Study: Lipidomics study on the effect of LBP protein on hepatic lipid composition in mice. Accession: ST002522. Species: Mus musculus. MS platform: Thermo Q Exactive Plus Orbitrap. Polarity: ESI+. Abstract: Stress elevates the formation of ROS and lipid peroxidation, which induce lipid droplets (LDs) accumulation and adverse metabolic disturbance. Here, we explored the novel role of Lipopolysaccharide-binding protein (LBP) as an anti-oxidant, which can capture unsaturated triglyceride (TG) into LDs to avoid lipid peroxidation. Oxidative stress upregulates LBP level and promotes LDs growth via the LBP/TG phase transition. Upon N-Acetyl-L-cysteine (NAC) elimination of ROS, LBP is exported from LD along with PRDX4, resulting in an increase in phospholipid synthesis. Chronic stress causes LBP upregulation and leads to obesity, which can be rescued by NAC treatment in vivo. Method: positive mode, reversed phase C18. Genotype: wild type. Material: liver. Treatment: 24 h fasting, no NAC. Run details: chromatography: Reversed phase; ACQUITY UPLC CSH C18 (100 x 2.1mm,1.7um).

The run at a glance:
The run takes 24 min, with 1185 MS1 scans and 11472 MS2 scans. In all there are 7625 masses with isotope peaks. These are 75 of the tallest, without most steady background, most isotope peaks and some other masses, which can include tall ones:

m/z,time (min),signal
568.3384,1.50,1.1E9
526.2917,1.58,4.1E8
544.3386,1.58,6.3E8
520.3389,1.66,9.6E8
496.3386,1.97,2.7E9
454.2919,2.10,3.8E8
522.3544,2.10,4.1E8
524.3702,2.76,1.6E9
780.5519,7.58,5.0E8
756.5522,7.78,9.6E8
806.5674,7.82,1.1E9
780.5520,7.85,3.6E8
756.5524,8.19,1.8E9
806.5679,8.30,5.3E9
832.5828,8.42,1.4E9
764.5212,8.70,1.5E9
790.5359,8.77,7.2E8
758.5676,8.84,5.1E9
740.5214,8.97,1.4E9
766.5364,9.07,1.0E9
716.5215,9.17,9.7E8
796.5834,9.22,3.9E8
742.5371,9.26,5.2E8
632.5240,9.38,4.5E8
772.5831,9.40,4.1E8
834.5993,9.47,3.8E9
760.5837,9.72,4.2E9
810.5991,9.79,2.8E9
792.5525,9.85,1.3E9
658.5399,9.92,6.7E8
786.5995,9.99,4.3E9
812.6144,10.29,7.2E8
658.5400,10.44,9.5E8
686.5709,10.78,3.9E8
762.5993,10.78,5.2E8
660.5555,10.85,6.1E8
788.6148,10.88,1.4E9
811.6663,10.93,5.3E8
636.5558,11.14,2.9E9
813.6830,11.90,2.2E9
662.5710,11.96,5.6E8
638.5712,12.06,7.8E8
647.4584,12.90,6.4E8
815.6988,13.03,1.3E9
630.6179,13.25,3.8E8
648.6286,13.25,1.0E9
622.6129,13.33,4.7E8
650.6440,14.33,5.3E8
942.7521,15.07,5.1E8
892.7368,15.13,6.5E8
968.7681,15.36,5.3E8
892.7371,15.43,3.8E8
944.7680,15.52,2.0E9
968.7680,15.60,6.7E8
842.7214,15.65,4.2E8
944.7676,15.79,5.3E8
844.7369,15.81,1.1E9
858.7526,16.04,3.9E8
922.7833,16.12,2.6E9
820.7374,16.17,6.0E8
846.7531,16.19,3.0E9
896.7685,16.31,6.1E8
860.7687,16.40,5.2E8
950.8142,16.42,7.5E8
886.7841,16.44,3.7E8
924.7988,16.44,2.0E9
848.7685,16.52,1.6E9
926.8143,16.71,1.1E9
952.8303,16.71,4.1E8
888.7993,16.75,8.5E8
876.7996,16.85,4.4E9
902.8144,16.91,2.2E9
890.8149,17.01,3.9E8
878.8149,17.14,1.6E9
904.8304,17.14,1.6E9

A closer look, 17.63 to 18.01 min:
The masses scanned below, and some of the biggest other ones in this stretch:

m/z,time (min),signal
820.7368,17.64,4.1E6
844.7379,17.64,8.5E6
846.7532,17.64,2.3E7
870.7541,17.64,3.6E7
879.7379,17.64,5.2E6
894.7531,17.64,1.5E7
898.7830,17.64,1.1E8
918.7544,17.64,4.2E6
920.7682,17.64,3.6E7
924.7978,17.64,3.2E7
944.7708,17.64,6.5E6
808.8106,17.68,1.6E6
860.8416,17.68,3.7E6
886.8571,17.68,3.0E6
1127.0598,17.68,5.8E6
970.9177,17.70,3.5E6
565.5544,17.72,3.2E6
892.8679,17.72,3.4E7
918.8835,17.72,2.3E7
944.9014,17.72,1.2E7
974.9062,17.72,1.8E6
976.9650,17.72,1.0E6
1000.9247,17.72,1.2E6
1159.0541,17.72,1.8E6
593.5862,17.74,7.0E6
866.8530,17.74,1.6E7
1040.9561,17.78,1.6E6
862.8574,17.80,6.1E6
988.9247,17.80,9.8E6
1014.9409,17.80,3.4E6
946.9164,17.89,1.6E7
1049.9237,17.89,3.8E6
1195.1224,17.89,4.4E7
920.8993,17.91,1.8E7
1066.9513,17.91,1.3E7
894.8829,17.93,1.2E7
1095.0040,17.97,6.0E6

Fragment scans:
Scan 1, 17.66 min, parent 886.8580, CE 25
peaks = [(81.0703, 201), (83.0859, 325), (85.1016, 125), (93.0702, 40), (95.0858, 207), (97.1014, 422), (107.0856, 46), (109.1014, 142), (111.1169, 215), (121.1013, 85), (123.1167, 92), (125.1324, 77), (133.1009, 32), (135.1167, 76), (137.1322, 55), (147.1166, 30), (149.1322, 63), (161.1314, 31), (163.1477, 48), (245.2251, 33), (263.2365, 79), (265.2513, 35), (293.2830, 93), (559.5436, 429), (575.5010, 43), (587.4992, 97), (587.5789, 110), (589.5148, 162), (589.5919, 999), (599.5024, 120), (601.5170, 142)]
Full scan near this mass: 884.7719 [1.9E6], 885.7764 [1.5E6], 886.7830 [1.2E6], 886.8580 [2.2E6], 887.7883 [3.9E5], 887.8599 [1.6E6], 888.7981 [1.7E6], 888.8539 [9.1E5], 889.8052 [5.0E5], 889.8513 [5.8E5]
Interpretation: Ion C58H112NO4+; neutral C58H108O4, RDBE 5; structure open.
Assigned peaks: 81.0703 = C6H9+; 83.0859 = C6H11+; 85.1016 = C6H13+; 93.0702 = C7H9+; 95.0858 = C7H11+; 97.1014 = C7H13+; 107.0856 = C8H11+; 109.1014 = C8H13+; 111.1169 = C8H15+; 121.1013 = C9H13+; 123.1167 = C9H15+; 125.1324 = C9H17+; 135.1167 = C10H15+; 137.1322 = C10H17+; 149.1322 = C11H17+; 163.1477 = C12H19+; 263.2365 = C18H31O+; 559.5436 = C38H71O2+; 587.5789 = C40H75O2+; 589.5919 = C40H77O2+

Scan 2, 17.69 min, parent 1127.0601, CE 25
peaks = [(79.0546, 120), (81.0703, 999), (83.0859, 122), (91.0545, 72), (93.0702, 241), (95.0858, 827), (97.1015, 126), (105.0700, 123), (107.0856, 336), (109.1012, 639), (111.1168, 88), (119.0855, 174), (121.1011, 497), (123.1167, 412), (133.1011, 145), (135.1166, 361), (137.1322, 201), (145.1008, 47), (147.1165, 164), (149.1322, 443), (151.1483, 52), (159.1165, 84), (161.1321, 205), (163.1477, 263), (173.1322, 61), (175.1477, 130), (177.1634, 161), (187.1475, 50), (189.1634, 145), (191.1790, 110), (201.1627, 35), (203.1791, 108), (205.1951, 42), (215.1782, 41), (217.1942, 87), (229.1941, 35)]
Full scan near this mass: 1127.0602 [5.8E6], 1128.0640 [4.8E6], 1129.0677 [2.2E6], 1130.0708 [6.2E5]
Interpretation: Tentative composition C80H136NO+. (p = 0.62).
Chance of each structure for C80H132O [M+NH4]+: Dolichol-16, CC(C)=CCCC(C)=CCCC(C)=CCCC(C)=CCCC(C)=CCCC(C)=CCCC(C)=CCCC(C)=CCCC(C)=CCCC(C)=CCCC(C)=CCCC(C)=CCCC(C)=CCCC(C)=CCCC(C)=CCCC(C)CCO, p=0.29; something else, p=0.71
Assigned peaks: 79.0546 = C6H7+; 81.0703 = C6H9+; 83.0859 = C6H11+; 91.0545 = C7H7+; 93.0702 = C7H9+; 95.0858 = C7H11+; 97.1015 = C7H13+; 105.0700 = C8H9+; 107.0856 = C8H11+; 109.1012 = C8H13+; 111.1168 = C8H15+; 119.0855 = C9H11+; 121.1011 = C9H13+; 123.1167 = C9H15+; 133.1011 = C10H13+; 135.1166 = C10H15+; 137.1322 = C10H17+; 145.1008 = C11H13+; 147.1165 = C11H15+; 149.1322 = C11H17+; 151.1483 = C11H19+; 159.1165 = C12H15+; 161.1321 = C12H17+; 163.1477 = C12H19+; 173.1322 = C13H17+; 175.1477 = C13H19+; 177.1634 = C13H21+; 189.1634 = C14H21+; 191.1790 = C14H23+; 203.1791 = C15H23+; 205.1951 = C15H25+

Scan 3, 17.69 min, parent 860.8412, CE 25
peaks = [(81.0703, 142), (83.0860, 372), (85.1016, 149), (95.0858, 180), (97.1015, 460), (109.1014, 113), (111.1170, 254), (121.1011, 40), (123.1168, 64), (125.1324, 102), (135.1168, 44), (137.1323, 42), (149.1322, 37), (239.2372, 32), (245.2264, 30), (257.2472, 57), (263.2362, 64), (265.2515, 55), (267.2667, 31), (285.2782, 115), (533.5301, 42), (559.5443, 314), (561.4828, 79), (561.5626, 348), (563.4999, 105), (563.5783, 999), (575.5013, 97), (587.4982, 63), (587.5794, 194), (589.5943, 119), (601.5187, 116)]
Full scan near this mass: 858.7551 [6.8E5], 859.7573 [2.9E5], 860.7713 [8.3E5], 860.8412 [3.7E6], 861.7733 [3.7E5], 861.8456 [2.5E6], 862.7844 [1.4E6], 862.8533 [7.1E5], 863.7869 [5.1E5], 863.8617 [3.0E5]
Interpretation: Tentative composition C56H110NO4+. (p = 0.51).
Assigned peaks: 81.0703 = C6H9+; 83.0860 = C6H11+; 85.1016 = C6H13+; 95.0858 = C7H11+; 97.1015 = C7H13+; 109.1014 = C8H13+; 111.1170 = C8H15+; 123.1168 = C9H15+; 125.1324 = C9H17+; 135.1168 = C10H15+; 137.1323 = C10H17+; 257.2472 = C16H33O2+; 285.2782 = C18H37O2+; 533.5301 = C36H69O2+; 559.5443 = C38H71O2+; 561.5626 = C38H73O2+; 563.5783 = C38H75O2+; 587.5794 = C40H75O2+; 589.5943 = C40H77O2+

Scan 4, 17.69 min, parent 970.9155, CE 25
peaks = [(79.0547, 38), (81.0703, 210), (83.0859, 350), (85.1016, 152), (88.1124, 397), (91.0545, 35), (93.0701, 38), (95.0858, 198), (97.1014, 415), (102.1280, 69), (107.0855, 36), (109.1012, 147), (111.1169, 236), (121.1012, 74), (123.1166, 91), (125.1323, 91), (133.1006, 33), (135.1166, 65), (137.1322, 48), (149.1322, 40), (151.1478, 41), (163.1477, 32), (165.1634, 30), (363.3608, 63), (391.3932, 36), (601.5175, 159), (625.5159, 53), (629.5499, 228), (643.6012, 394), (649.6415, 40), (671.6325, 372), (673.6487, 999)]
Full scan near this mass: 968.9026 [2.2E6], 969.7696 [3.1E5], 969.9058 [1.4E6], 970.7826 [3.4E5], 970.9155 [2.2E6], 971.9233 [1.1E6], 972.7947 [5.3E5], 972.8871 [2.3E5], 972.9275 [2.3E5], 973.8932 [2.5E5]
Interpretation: Tentative composition C63H120NO5+. This ion alone may not settle the call. (p = 0.63).
Assigned peaks: 81.0703 = C6H9+; 83.0859 = C6H11+; 85.1016 = C6H13+; 88.1124 = C5H14N+; 95.0858 = C7H11+; 97.1014 = C7H13+; 102.1280 = C6H16N+; 109.1012 = C8H13+; 111.1169 = C8H15+; 121.1012 = C9H13+; 123.1166 = C9H15+; 125.1323 = C9H17+; 135.1166 = C10H15+; 137.1322 = C10H17+; 151.1478 = C11H19+; 601.5175 = C39H69O4+; 629.5499 = C41H73O4+; 643.6012 = C43H79O3+; 671.6325 = C45H83O3+; 673.6487 = C45H85O3+

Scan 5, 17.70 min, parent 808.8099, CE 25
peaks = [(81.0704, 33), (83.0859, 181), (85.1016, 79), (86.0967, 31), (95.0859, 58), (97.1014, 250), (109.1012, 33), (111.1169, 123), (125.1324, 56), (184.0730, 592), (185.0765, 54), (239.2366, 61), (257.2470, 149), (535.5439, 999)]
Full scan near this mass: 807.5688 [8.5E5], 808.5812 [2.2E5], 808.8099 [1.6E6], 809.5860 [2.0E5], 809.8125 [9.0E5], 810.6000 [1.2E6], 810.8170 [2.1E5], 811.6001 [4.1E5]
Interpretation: By mass alone: 125.1324 C9H17+, 111.1169 C8H15+, 97.1014 C7H13+, 95.0859 C7H11+, 85.1016 C6H13+, 83.0859 C6H11+. No formula scored well. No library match.

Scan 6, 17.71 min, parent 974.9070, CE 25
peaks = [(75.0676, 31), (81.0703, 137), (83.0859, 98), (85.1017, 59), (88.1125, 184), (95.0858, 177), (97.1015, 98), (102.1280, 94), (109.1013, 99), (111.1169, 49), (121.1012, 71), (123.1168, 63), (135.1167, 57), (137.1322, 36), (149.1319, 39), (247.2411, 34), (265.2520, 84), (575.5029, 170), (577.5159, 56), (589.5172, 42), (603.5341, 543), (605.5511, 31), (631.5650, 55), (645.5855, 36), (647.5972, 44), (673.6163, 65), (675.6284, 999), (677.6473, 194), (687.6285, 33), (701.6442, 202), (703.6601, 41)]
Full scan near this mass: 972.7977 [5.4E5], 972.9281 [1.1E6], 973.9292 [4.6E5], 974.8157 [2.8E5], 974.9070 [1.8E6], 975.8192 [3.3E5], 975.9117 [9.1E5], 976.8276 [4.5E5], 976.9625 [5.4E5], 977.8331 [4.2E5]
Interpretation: The ion is C62H120NO6+. (p = 1.00). Class: Glycerolipids.
Assigned peaks: 81.0703 = C6H9+; 83.0859 = C6H11+; 85.1017 = C6H13+; 95.0858 = C7H11+; 97.1015 = C7H13+; 109.1013 = C8H13+; 111.1169 = C8H15+; 121.1012 = C9H13+; 123.1168 = C9H15+; 135.1167 = C10H15+; 265.2520 = C18H33O+; 575.5029 = C37H67O4+; 603.5341 = C39H71O4+; 631.5650 = C41H75O4+; 647.5972 = C42H79O4+; 673.6163 = C44H81O4+; 675.6284 = C44H83O4+; 677.6473 = C44H85O4+; 701.6442 = C46H85O4+; 703.6601 = C46H87O4+

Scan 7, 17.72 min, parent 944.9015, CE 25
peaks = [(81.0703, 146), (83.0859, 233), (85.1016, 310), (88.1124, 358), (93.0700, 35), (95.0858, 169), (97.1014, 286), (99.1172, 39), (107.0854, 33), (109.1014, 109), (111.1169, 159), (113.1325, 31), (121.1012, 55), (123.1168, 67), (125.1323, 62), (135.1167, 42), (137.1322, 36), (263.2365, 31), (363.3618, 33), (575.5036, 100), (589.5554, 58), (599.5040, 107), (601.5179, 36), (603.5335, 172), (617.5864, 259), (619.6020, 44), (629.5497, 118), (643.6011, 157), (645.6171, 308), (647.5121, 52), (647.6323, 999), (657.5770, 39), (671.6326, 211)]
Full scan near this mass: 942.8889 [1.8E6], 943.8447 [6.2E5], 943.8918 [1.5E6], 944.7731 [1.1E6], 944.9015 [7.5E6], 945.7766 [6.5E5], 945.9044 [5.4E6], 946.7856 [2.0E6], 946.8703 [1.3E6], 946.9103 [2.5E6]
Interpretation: Tentative composition C61H118NO5+. (p = 0.87).
Assigned peaks: 81.0703 = C6H9+; 83.0859 = C6H11+; 85.1016 = C6H13+; 95.0858 = C7H11+; 97.1014 = C7H13+; 109.1014 = C8H13+; 111.1169 = C8H15+; 121.1012 = C9H13+; 123.1168 = C9H15+; 125.1323 = C9H17+; 135.1167 = C10H15+; 575.5036 = C37H67O4+; 589.5554 = C39H73O3+; 603.5335 = C39H71O4+; 617.5864 = C41H77O3+; 619.6020 = C41H79O3+; 643.6011 = C43H79O3+; 645.6171 = C43H81O3+; 647.6323 = C43H83O3+; 671.6326 = C45H83O3+

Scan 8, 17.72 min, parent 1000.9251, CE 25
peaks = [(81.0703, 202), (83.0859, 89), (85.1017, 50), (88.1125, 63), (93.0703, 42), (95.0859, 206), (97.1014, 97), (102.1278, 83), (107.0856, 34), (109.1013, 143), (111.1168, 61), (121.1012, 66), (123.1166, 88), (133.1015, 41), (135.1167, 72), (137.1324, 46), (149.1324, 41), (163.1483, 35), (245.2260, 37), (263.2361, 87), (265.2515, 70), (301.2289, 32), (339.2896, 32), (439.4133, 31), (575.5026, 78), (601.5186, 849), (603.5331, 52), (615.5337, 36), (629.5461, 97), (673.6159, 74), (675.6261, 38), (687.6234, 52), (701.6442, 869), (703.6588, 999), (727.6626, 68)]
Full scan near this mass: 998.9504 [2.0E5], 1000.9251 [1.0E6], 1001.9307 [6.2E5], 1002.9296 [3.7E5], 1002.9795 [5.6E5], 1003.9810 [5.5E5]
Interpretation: Lipid: TG 61:3 (C64H118O6, [M+NH4]+). Only the total of carbons and double bonds is known.
Assigned peaks: 81.0703 = C6H9+; 83.0859 = C6H11+; 85.1017 = C6H13+; 88.1125 = C5H14N+; 93.0703 = C7H9+; 95.0859 = C7H11+; 97.1014 = C7H13+; 102.1278 = C6H16N+; 109.1013 = C8H13+; 111.1168 = C8H15+; 121.1012 = C9H13+; 123.1166 = C9H15+; 133.1015 = C10H13+; 135.1167 = C10H15+; 137.1324 = C10H17+; 149.1324 = C11H17+; 575.5026 = C37H67O4+; 601.5186 = C39H69O4+; 603.5331 = C39H71O4+; 673.6159 = C44H81O4+; 701.6442 = C46H85O4+; 703.6588 = C46H87O4+; 727.6626 = C48H87O4+

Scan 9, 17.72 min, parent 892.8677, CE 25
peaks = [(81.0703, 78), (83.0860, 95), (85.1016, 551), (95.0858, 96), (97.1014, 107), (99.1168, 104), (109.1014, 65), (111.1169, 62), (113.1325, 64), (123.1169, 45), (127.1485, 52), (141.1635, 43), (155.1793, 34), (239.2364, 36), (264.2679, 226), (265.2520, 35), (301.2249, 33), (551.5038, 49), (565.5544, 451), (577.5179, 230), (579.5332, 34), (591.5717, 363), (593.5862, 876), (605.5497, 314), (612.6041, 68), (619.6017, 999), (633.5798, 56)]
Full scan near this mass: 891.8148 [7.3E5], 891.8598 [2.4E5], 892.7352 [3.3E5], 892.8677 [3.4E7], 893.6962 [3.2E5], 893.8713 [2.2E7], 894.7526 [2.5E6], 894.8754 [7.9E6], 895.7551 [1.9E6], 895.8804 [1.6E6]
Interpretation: The ion is C57H114NO5+. (p = 0.98). Class: Glycerolipids.
Assigned peaks: 81.0703 = C6H9+; 83.0860 = C6H11+; 85.1016 = C6H13+; 95.0858 = C7H11+; 97.1014 = C7H13+; 99.1168 = C7H15+; 109.1014 = C8H13+; 111.1169 = C8H15+; 113.1325 = C8H17+; 123.1169 = C9H15+; 127.1485 = C9H19+; 141.1635 = C10H21+; 264.2679 = C18H34N+; 551.5038 = C35H67O4+; 565.5544 = C37H73O3+; 591.5717 = C39H75O3+; 593.5862 = C39H77O3+; 619.6017 = C41H79O3+

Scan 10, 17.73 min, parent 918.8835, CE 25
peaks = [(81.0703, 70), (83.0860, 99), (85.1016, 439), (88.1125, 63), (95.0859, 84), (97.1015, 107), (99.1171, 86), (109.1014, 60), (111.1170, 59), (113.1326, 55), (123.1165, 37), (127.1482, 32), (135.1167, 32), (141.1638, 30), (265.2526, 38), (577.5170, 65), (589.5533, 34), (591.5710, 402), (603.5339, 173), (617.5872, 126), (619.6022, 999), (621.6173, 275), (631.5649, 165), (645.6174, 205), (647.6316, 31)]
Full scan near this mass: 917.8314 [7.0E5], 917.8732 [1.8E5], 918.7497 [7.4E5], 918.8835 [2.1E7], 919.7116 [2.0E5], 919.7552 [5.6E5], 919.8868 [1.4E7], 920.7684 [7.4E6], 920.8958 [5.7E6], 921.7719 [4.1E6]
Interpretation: The ion is C59H116NO5+. (p = 0.92).
Assigned peaks: 81.0703 = C6H9+; 83.0860 = C6H11+; 85.1016 = C6H13+; 95.0859 = C7H11+; 97.1015 = C7H13+; 99.1171 = C7H15+; 109.1014 = C8H13+; 111.1170 = C8H15+; 113.1326 = C8H17+; 591.5710 = C39H75O3+; 617.5872 = C41H77O3+; 619.6022 = C41H79O3+; 621.6173 = C41H81O3+; 645.6174 = C43H81O3+

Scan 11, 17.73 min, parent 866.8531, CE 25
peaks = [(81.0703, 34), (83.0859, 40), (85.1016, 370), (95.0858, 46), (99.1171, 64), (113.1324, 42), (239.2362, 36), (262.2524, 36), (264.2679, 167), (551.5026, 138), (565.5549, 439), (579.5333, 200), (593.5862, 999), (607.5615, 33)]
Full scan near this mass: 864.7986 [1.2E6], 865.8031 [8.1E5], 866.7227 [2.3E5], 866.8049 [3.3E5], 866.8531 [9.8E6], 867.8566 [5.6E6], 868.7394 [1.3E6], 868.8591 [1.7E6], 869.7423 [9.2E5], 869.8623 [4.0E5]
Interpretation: Tentative composition C55H112NO5+.
Assigned peaks: 83.0859 = C6H11+; 85.1016 = C6H13+; 95.0858 = C7H11+; 99.1171 = C7H15+; 113.1324 = C8H17+; 264.2679 = C18H34N+; 565.5549 = C37H73O3+; 593.5862 = C39H77O3+

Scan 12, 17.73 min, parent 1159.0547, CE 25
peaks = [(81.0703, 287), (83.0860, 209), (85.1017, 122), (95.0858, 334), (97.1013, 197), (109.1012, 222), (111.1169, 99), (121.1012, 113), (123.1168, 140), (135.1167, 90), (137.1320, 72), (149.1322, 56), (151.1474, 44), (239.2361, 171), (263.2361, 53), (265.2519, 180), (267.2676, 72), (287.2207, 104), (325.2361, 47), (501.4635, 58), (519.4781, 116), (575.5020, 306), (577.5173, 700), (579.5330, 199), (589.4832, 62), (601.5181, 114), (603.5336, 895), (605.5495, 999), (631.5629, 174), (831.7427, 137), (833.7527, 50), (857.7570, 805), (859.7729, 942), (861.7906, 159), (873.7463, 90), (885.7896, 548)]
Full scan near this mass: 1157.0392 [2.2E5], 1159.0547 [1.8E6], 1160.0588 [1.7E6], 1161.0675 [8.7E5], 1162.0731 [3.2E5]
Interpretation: The ion is C73H140NO8+.

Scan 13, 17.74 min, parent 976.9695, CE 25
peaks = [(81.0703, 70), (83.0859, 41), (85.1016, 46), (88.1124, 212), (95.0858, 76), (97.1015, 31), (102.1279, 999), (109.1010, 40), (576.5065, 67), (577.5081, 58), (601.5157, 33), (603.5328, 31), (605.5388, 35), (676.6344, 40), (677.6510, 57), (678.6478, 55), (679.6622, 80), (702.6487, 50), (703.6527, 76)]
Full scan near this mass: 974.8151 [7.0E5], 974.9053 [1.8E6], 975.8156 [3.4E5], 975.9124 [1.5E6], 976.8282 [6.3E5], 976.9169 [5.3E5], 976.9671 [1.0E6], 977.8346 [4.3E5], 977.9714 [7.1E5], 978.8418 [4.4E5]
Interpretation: By mass alone: 102.1279 C6H16N+, 95.0858 C7H11+, 88.1124 C5H14N+, 81.0703 C6H9+. No formula scored well. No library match. The spectrum may be mixed.

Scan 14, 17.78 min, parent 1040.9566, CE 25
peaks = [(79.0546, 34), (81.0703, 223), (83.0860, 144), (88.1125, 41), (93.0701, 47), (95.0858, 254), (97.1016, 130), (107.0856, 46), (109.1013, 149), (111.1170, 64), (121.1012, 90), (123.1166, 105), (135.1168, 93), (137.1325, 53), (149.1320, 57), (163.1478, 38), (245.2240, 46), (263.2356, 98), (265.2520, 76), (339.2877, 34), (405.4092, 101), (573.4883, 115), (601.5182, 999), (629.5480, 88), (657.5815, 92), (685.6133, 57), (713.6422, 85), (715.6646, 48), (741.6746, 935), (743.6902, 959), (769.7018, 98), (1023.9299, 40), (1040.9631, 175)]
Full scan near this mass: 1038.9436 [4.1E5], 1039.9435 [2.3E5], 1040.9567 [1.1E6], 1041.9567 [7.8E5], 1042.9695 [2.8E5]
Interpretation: Tentative composition C67H126NO6+.
Assigned peaks: 81.0703 = C6H9+; 83.0860 = C6H11+; 93.0701 = C7H9+; 95.0858 = C7H11+; 97.1016 = C7H13+; 107.0856 = C8H11+; 109.1013 = C8H13+; 111.1170 = C8H15+; 121.1012 = C9H13+; 123.1166 = C9H15+; 135.1168 = C10H15+; 137.1325 = C10H17+; 149.1320 = C11H17+; 265.2520 = C18H33O+; 405.4092 = C28H53O+; 573.4883 = C37H65O4+; 601.5182 = C39H69O4+; 657.5815 = C43H77O4+; 685.6133 = C45H81O4+; 715.6646 = C47H87O4+; 741.6746 = C49H89O4+; 743.6902 = C49H91O4+; 1023.9299 = C67H123O6+ loss of NH3; 1040.9631 = C67H126NO6+ precursor

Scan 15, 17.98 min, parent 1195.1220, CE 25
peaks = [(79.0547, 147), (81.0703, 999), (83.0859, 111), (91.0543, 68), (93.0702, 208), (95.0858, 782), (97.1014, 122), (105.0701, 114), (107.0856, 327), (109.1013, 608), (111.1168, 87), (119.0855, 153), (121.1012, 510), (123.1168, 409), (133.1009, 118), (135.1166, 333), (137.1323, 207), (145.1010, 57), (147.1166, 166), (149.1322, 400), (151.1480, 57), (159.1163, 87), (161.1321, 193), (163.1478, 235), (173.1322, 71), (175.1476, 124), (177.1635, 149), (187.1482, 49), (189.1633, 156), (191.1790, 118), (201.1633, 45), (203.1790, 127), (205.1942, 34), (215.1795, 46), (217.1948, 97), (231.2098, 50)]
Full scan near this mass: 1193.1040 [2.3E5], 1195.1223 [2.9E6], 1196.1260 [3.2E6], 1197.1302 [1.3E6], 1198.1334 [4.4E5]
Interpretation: By mass alone: 173.1322 C13H17+, 163.1478 C12H19+, 161.1321 C12H17+, 151.1480 C11H19+, 149.1322 C11H17+, 147.1166 C11H15+, 145.1010 C11H13+, 137.1323 C10H17+, 135.1166 C10H15+, 133.1009 C10H13+, 123.1168 C9H15+, 121.1012 C9H13+, 119.0855 C9H11+, 111.1168 C8H15+, 109.1013 C8H13+, 107.0856 C8H11+, 105.0701 C8H9+, 97.1014 C7H13+, 95.0858 C7H11+, 93.0702 C7H9+, 91.0543 C7H7+, 83.0859 C6H11+, 81.0703 C6H9+, 79.0547 C6H7+. No formula scored well. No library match.

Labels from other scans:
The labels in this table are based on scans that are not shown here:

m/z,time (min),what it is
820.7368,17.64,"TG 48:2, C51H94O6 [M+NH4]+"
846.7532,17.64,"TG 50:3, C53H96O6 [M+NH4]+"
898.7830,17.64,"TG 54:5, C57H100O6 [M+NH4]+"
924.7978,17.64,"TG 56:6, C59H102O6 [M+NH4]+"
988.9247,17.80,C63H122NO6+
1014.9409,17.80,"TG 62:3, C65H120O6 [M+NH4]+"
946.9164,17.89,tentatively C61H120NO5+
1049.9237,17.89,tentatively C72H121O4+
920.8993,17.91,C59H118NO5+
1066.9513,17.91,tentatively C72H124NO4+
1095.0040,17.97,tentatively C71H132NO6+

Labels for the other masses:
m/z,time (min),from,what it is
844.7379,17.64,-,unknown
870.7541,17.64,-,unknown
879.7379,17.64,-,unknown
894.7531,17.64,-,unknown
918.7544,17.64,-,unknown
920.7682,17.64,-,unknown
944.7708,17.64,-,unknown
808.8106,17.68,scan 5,unknown
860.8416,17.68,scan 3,tentatively C56H110NO4+
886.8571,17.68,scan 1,C58H112NO4+
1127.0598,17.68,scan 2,tentatively C80H136NO+
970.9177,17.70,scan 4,tentatively C63H120NO5+
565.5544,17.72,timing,probably an in-source fragment of the molecule that gives 892.8679 (C57H114NO5+)
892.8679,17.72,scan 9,C57H114NO5+
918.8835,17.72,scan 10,C59H116NO5+
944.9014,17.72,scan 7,tentatively C61H118NO5+
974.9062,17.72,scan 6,C62H120NO6+
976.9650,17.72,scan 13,unknown
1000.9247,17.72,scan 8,"TG 61:3, C64H118O6 [M+NH4]+"
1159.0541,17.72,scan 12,probably C73H140NO8+
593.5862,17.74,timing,probably an in-source fragment of the molecule that gives 892.8679 (C57H114NO5+)
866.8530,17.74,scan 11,tentatively C55H112NO5+
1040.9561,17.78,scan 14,tentatively C67H126NO6+
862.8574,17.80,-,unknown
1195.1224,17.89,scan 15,unknown
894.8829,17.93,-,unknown